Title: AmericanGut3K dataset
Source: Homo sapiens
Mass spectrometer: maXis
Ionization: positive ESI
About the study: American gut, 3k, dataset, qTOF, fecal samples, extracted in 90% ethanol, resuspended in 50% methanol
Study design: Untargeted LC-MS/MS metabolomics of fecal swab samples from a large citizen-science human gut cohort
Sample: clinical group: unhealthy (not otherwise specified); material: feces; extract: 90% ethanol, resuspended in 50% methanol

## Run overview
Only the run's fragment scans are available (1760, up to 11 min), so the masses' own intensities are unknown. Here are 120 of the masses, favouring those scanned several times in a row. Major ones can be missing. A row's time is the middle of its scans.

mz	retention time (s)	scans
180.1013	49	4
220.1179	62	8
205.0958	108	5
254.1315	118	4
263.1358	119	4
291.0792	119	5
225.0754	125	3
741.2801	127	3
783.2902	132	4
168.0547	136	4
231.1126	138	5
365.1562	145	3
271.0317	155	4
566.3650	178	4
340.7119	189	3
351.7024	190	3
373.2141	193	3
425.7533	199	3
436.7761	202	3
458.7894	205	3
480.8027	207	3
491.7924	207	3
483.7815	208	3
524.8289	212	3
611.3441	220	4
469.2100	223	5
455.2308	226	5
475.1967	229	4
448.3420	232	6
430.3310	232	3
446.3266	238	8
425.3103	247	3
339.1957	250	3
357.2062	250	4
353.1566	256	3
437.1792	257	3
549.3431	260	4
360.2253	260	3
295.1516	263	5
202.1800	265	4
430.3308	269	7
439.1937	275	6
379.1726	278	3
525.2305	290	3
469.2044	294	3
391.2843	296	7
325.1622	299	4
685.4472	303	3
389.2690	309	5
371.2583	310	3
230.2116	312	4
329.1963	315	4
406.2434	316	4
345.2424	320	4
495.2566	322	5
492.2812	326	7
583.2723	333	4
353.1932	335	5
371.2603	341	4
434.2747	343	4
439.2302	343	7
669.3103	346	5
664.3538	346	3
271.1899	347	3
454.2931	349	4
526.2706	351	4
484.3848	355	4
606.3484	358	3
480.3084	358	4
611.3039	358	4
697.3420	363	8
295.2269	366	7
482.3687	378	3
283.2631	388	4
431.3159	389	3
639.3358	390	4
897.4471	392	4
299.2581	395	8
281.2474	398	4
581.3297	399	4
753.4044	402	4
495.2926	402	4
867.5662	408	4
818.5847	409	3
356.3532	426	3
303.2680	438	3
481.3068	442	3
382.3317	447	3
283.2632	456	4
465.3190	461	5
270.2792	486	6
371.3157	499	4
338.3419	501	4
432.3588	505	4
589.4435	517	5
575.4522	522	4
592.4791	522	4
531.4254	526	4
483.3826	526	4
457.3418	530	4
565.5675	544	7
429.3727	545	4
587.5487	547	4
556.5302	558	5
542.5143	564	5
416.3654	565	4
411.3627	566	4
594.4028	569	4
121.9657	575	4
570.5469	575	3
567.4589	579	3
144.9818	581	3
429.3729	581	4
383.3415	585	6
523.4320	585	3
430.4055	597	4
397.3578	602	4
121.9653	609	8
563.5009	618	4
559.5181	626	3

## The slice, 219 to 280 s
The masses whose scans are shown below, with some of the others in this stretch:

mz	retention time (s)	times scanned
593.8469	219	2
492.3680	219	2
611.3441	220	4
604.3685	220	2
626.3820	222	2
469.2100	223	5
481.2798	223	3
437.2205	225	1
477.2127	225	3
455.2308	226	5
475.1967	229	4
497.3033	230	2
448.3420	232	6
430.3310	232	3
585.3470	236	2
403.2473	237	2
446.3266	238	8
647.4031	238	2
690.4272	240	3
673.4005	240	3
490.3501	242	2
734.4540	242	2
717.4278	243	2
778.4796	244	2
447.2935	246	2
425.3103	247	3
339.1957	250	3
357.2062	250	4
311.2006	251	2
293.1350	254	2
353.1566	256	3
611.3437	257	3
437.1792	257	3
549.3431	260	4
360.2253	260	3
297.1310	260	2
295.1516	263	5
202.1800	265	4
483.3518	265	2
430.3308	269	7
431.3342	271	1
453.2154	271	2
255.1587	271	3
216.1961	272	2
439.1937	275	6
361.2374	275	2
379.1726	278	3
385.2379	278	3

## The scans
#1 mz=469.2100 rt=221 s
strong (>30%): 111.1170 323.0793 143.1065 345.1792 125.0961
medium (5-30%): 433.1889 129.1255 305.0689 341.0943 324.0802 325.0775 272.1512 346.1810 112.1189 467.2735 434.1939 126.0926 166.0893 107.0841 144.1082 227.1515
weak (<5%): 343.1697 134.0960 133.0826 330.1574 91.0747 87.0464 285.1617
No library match. No formula scored well. Precursor loses 2 H2O to 433.1889. Fragments with one fitting formula: 143.1065 C8H15O2+, 125.0961 C8H13O+, 111.1170 C8H15+.

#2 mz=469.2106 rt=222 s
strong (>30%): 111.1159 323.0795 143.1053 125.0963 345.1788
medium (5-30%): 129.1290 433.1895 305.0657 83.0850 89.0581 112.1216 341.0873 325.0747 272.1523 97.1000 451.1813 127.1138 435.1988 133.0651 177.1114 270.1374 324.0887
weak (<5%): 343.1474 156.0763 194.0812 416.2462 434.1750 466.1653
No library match. No formula scored well. Precursor loses 2 H2O to 433.1895. Fragments with one fitting formula: 125.0963 C8H13O+, 111.1159 C8H15+, 83.0850 C6H11+.

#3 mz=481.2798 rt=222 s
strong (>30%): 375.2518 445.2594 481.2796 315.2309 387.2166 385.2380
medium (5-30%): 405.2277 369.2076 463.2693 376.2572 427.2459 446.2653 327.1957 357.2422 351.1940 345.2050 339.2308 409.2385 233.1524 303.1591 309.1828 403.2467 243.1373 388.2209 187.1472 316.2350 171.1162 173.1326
Likely formula C26H40O8 ([M+H]+, ion C26H41O8+). Estimated probability 0.79.
Annotated peaks:
171.1162: C13H15+
173.1326: C13H17+
187.1472: C14H19+
233.1524: C15H21O2+
243.1373: C16H19O2+
303.1591: C18H23O4+ (loss of C8H18O4)
315.2309: C21H31O2+ (loss of C5H10O6)
339.2308: C23H31O2+
345.2050: C21H29O4+ (loss of C5H12O4)
351.1940: C23H27O3+
357.2422: C23H33O3+ (loss of C3H8O5)
375.2518: C23H35O4+ (loss of C3H6O4)
385.2380: C24H33O4+
387.2166: C23H31O5+
403.2467: C24H35O5+ (loss of C2H6O3)
405.2277: C23H33O6+ (loss of C3H8O2)
427.2459: C26H35O5+ (loss of 3 H2O)
445.2594: C26H37O6+ (loss of 2 H2O)
463.2693: C26H39O7+ (loss of H2O)
481.2796: precursor

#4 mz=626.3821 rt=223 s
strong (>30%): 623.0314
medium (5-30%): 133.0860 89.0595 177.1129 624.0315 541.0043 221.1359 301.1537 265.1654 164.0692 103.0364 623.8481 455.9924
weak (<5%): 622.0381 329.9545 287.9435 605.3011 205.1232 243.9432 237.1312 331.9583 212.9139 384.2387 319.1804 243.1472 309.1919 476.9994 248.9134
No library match. No formula scored well. Fragments with one fitting formula: 133.0860 C6H13O3+, 89.0595 C4H9O2+.

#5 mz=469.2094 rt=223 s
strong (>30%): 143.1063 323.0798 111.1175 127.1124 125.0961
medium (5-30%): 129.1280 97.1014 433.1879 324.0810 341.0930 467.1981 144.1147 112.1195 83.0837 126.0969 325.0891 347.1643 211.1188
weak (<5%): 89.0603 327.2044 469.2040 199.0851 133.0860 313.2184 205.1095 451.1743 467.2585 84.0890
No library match. No formula scored well. Precursor loses 2 H2O to 433.1879. Fragments with one fitting formula: 143.1063 C8H15O2+, 125.0961 C8H13O+, 97.1014 C7H13+.

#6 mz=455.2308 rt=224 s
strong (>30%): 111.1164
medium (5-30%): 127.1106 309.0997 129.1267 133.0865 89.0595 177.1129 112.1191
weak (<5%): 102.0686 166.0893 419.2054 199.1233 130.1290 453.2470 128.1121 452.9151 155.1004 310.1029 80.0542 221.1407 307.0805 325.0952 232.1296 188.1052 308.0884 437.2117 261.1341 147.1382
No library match. No formula scored well. Fragments with one fitting formula: 111.1164 C8H15+, 89.0595 C4H9O2+.

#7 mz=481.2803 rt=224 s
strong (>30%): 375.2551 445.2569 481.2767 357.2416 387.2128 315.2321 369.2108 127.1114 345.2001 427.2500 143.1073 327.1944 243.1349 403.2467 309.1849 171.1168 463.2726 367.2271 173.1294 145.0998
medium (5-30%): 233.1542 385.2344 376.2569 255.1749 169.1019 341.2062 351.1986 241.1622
Best ion formula, uncertain: C26H41O8+. This scan alone may not settle the call.

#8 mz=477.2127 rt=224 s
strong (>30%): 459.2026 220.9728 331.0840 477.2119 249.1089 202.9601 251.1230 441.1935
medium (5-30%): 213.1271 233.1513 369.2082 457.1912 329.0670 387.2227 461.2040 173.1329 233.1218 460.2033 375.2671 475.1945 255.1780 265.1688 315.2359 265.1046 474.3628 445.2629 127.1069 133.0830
Best ion formula, uncertain: C26H29N4O5+.

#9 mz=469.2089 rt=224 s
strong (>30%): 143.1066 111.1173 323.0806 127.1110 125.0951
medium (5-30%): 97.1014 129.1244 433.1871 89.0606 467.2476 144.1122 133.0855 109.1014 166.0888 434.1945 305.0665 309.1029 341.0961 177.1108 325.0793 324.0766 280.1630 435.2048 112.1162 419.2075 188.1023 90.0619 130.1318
Best ion formula, uncertain: C24H29N4O6+. The call may need more than this one scan. Estimated probability 0.67.
Annotated peaks:
97.1014: C7H13+
109.1014: C8H13+
111.1173: C8H15+
125.0951: C8H13O+
127.1110: C8H15O+
143.1066: C8H15O2+
188.1023: C7H14N3O3+
309.1029: C21H13N2O+
323.0806: C21H11N2O2+
433.1871: C24H25N4O4+ (loss of 2 H2O)
Chance of each structure for C24H28N4O6 [M+H]+:
CC(O)C(NC(=O)C(N)Cc1c[nH]c2ccccc12)C(=O)NC(Cc1ccc(O)cc1)C(=O)O: 0.46
something else: 0.54

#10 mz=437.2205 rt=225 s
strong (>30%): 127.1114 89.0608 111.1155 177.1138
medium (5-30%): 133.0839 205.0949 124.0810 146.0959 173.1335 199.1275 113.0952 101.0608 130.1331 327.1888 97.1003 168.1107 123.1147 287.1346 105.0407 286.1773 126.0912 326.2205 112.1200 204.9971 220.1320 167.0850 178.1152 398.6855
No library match. No formula scored well. Fragments with one fitting formula: 146.0959 C10H12N+, 130.1331 C6H16N3+, 127.1114 C8H15O+, 126.0912 C7H12NO+, 97.1003 C7H13+.

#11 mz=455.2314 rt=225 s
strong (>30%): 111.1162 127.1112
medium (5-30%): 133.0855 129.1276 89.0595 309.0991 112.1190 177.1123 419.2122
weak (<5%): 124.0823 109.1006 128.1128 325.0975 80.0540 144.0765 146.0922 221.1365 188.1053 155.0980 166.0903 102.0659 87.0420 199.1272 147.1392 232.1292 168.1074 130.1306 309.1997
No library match. No formula scored well. Fragments with one fitting formula: 133.0855 C6H13O3+, 129.1276 C8H17O+, 111.1162 C8H15+, 89.0595 C4H9O2+.

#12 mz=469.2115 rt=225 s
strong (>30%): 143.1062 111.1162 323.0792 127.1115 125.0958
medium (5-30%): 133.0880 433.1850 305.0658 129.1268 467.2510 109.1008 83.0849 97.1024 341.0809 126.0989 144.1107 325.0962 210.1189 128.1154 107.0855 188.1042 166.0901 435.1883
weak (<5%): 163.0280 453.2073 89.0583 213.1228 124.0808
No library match. No formula scored well. Fragments with one fitting formula: 143.1062 C8H15O2+, 127.1115 C8H15O+, 125.0958 C8H13O+, 111.1162 C8H15+, 109.1008 C8H13+, 107.0855 C8H11+, 83.0849 C6H11+.

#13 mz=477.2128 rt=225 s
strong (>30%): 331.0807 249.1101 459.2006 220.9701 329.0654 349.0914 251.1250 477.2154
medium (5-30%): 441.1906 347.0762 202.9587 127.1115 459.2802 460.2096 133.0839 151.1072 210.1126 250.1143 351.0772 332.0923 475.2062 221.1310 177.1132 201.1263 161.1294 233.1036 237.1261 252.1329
Best ion formula, uncertain: C26H29N4O5+. Estimated probability 0.62.
Annotated peaks:
127.1115: C8H15O+
151.1072: C5H15N2O3+
201.1263: C14H17O+
210.1126: C11H16NO3+
221.1310: C17H17+
233.1036: C11H13N4O2+
237.1261: C17H17O+
249.1101: C12H15N3O3+•
251.1250: C12H17N3O3+•
252.1329: C12H18N3O3+
331.0807: C18H11N4O3+ (loss of C8H18O2)
332.0923: C20H14NO4+ (loss of C6H15N3O)
347.0762: C18H11N4O4+ (loss of C8H18O)
349.0914: C18H13N4O4+ (loss of C8H16O)
441.1906: C26H25N4O3+ (loss of 2 H2O)
459.2006: C26H27N4O4+ (loss of H2O)
460.2096: C26H28N4O4+•
477.2154: precursor

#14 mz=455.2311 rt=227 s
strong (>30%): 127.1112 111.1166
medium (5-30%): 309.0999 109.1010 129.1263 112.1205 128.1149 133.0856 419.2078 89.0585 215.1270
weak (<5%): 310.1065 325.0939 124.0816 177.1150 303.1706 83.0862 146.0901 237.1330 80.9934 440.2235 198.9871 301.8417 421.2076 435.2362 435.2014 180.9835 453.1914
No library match. No formula scored well. Fragments with one fitting formula: 133.0856 C6H13O3+, 111.1166 C8H15+, 109.1010 C8H13+.

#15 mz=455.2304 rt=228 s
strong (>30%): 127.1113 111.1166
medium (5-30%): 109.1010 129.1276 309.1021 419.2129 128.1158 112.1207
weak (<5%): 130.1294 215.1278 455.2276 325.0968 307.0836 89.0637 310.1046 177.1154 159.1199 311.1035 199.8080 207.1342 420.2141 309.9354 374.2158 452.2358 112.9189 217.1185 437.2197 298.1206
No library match. No formula scored well. Fragments with one fitting formula: 129.1276 C8H17O+, 111.1166 C8H15+, 109.1010 C8H13+.

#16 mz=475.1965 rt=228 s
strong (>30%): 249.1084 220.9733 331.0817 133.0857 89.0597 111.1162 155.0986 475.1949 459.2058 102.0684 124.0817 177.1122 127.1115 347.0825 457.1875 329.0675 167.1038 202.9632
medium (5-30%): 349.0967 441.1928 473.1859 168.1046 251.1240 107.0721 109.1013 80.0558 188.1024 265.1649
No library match. Tentative formulas, best first: C20H38NaO7P2+, score 0.10. Fragments with one fitting formula: 133.0857 C6H13O3+, 127.1115 C8H15O+, 111.1162 C8H15+, 109.1013 C8H13+, 89.0597 C4H9O2+.

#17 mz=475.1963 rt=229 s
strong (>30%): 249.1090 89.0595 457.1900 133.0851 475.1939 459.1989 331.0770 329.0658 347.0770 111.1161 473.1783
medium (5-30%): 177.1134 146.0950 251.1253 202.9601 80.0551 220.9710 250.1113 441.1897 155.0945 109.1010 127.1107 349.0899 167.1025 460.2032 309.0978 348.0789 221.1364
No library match. No formula scored well. Fragments with one fitting formula: 111.1161 C8H15+, 109.1010 C8H13+, 89.0595 C4H9O2+.

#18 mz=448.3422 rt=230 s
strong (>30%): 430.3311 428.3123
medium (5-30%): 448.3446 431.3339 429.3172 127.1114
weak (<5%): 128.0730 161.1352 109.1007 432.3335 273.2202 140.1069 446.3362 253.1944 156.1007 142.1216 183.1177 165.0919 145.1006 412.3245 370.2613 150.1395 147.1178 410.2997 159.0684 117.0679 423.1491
The ion is C27H46NO4+. This scan alone may not settle the call. Estimated probability 0.94.
Annotated peaks:
127.1114: C8H15O+
430.3311: C27H44NO3+ (loss of H2O)
448.3446: precursor

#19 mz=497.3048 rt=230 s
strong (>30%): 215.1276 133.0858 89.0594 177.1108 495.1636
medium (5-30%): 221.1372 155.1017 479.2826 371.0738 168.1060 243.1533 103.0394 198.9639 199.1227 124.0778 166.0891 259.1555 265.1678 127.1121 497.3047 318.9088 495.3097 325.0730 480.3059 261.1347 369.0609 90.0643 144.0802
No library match. No formula scored well. Fragments with one fitting formula: 144.0802 C10H10N+, 133.0858 C6H13O3+, 127.1121 C8H15O+, 103.0394 C4H7O3+, 89.0594 C4H9O2+.

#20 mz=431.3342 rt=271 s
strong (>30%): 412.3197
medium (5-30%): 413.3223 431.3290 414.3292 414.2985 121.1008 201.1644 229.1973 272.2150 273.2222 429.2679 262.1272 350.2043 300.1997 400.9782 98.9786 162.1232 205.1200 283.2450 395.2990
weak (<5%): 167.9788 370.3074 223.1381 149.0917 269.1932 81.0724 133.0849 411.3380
Best ion formula, uncertain: C27H44NO3+. The selected precursor is its M+1 isotope peak. Estimated probability 0.75.

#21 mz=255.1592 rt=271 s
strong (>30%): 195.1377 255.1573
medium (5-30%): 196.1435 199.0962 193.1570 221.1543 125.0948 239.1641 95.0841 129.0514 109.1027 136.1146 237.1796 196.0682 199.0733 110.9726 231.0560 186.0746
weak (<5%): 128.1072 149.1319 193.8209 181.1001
Likely formula C14H22O4 ([M+H]+, ion C14H23O4+). This scan alone may not settle the call. Estimated probability 0.77.
Annotated peaks:
149.1319: C11H17+ (loss of C3H6O4)
195.1377: C12H19O2+ (loss of C2H4O2)
199.0962: C10H15O4+ (loss of C4H8)
255.1573: precursor

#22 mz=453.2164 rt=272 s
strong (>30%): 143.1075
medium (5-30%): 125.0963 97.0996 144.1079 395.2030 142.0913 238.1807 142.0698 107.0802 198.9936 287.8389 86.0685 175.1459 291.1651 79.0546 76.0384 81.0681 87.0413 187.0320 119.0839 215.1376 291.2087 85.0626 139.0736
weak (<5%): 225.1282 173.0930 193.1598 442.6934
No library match. No formula scored well. Fragments with one fitting formula: 125.0963 C8H13O+, 79.0546 C6H7+, 76.0384 C2H6NO2+.

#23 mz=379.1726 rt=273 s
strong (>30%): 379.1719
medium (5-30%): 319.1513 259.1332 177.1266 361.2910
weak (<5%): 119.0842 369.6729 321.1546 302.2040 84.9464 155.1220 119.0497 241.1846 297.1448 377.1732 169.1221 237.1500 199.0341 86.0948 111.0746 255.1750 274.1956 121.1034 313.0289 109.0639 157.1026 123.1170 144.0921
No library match. No formula scored well. Precursor loses C2H4O2 to 319.1513. Fragments with one fitting formula: 169.1221 C10H17O2+, 123.1170 C9H15+.

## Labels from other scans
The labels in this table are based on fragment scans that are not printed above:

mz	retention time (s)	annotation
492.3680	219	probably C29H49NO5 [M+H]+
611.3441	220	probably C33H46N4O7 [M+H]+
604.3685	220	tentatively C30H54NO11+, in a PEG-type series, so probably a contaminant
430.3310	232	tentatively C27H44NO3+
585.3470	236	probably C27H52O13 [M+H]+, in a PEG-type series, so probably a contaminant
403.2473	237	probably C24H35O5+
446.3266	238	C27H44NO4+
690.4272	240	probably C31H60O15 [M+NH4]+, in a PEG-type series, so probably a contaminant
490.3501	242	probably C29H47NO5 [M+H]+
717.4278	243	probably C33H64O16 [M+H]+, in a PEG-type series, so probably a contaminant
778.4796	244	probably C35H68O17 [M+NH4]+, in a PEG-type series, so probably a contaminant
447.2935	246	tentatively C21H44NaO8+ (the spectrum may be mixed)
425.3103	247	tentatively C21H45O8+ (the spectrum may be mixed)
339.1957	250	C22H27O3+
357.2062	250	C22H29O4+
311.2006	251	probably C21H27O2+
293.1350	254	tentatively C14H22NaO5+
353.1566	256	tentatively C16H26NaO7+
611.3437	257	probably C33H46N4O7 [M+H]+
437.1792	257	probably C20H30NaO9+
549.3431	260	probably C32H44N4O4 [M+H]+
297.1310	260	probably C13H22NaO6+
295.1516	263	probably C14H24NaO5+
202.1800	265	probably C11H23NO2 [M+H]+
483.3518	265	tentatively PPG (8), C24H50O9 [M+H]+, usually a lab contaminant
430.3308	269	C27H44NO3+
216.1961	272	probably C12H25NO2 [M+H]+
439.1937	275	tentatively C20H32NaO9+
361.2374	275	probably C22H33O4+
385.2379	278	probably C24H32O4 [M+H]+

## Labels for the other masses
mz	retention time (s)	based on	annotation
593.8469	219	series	likely a PEG-type polymer or detergent, one of a series with steps of C2H4O
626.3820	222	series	likely a PEG-type polymer or detergent, one of a series with steps of C2H4O
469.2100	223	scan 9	tentatively C24H29N4O6+
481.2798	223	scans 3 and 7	probably C26H40O8 [M+H]+
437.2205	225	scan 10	unassigned
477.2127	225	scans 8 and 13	tentatively C26H29N4O5+
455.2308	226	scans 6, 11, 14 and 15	unassigned
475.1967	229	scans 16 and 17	unassigned
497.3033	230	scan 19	unassigned
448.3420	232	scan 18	probably C27H46NO4+
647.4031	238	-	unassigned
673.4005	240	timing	probably [M+H]+ of the molecule that gives 690.4272 (C31H60O15), in a PEG-type series, so probably a contaminant
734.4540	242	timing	probably [M+NH4]+ of the molecule that gives 717.4278 (C33H64O16), in a PEG-type series, so probably a contaminant
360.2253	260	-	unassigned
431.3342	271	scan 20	perhaps an isotope peak of C27H44NO3+
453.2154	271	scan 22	unassigned
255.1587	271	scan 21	probably C14H22O4 [M+H]+
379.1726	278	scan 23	unassigned

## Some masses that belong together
- At 240 s, 2 masses probably come from one molecule, C31H60O15, in a PEG-type series, so probably a contaminant: 690.4272 [M+NH4]+ and 673.4005 [M+H]+.
- At 243 s, 2 masses probably come from one molecule, C33H64O16, in a PEG-type series, so probably a contaminant: 717.4278 [M+H]+ and 734.4540 [M+NH4]+.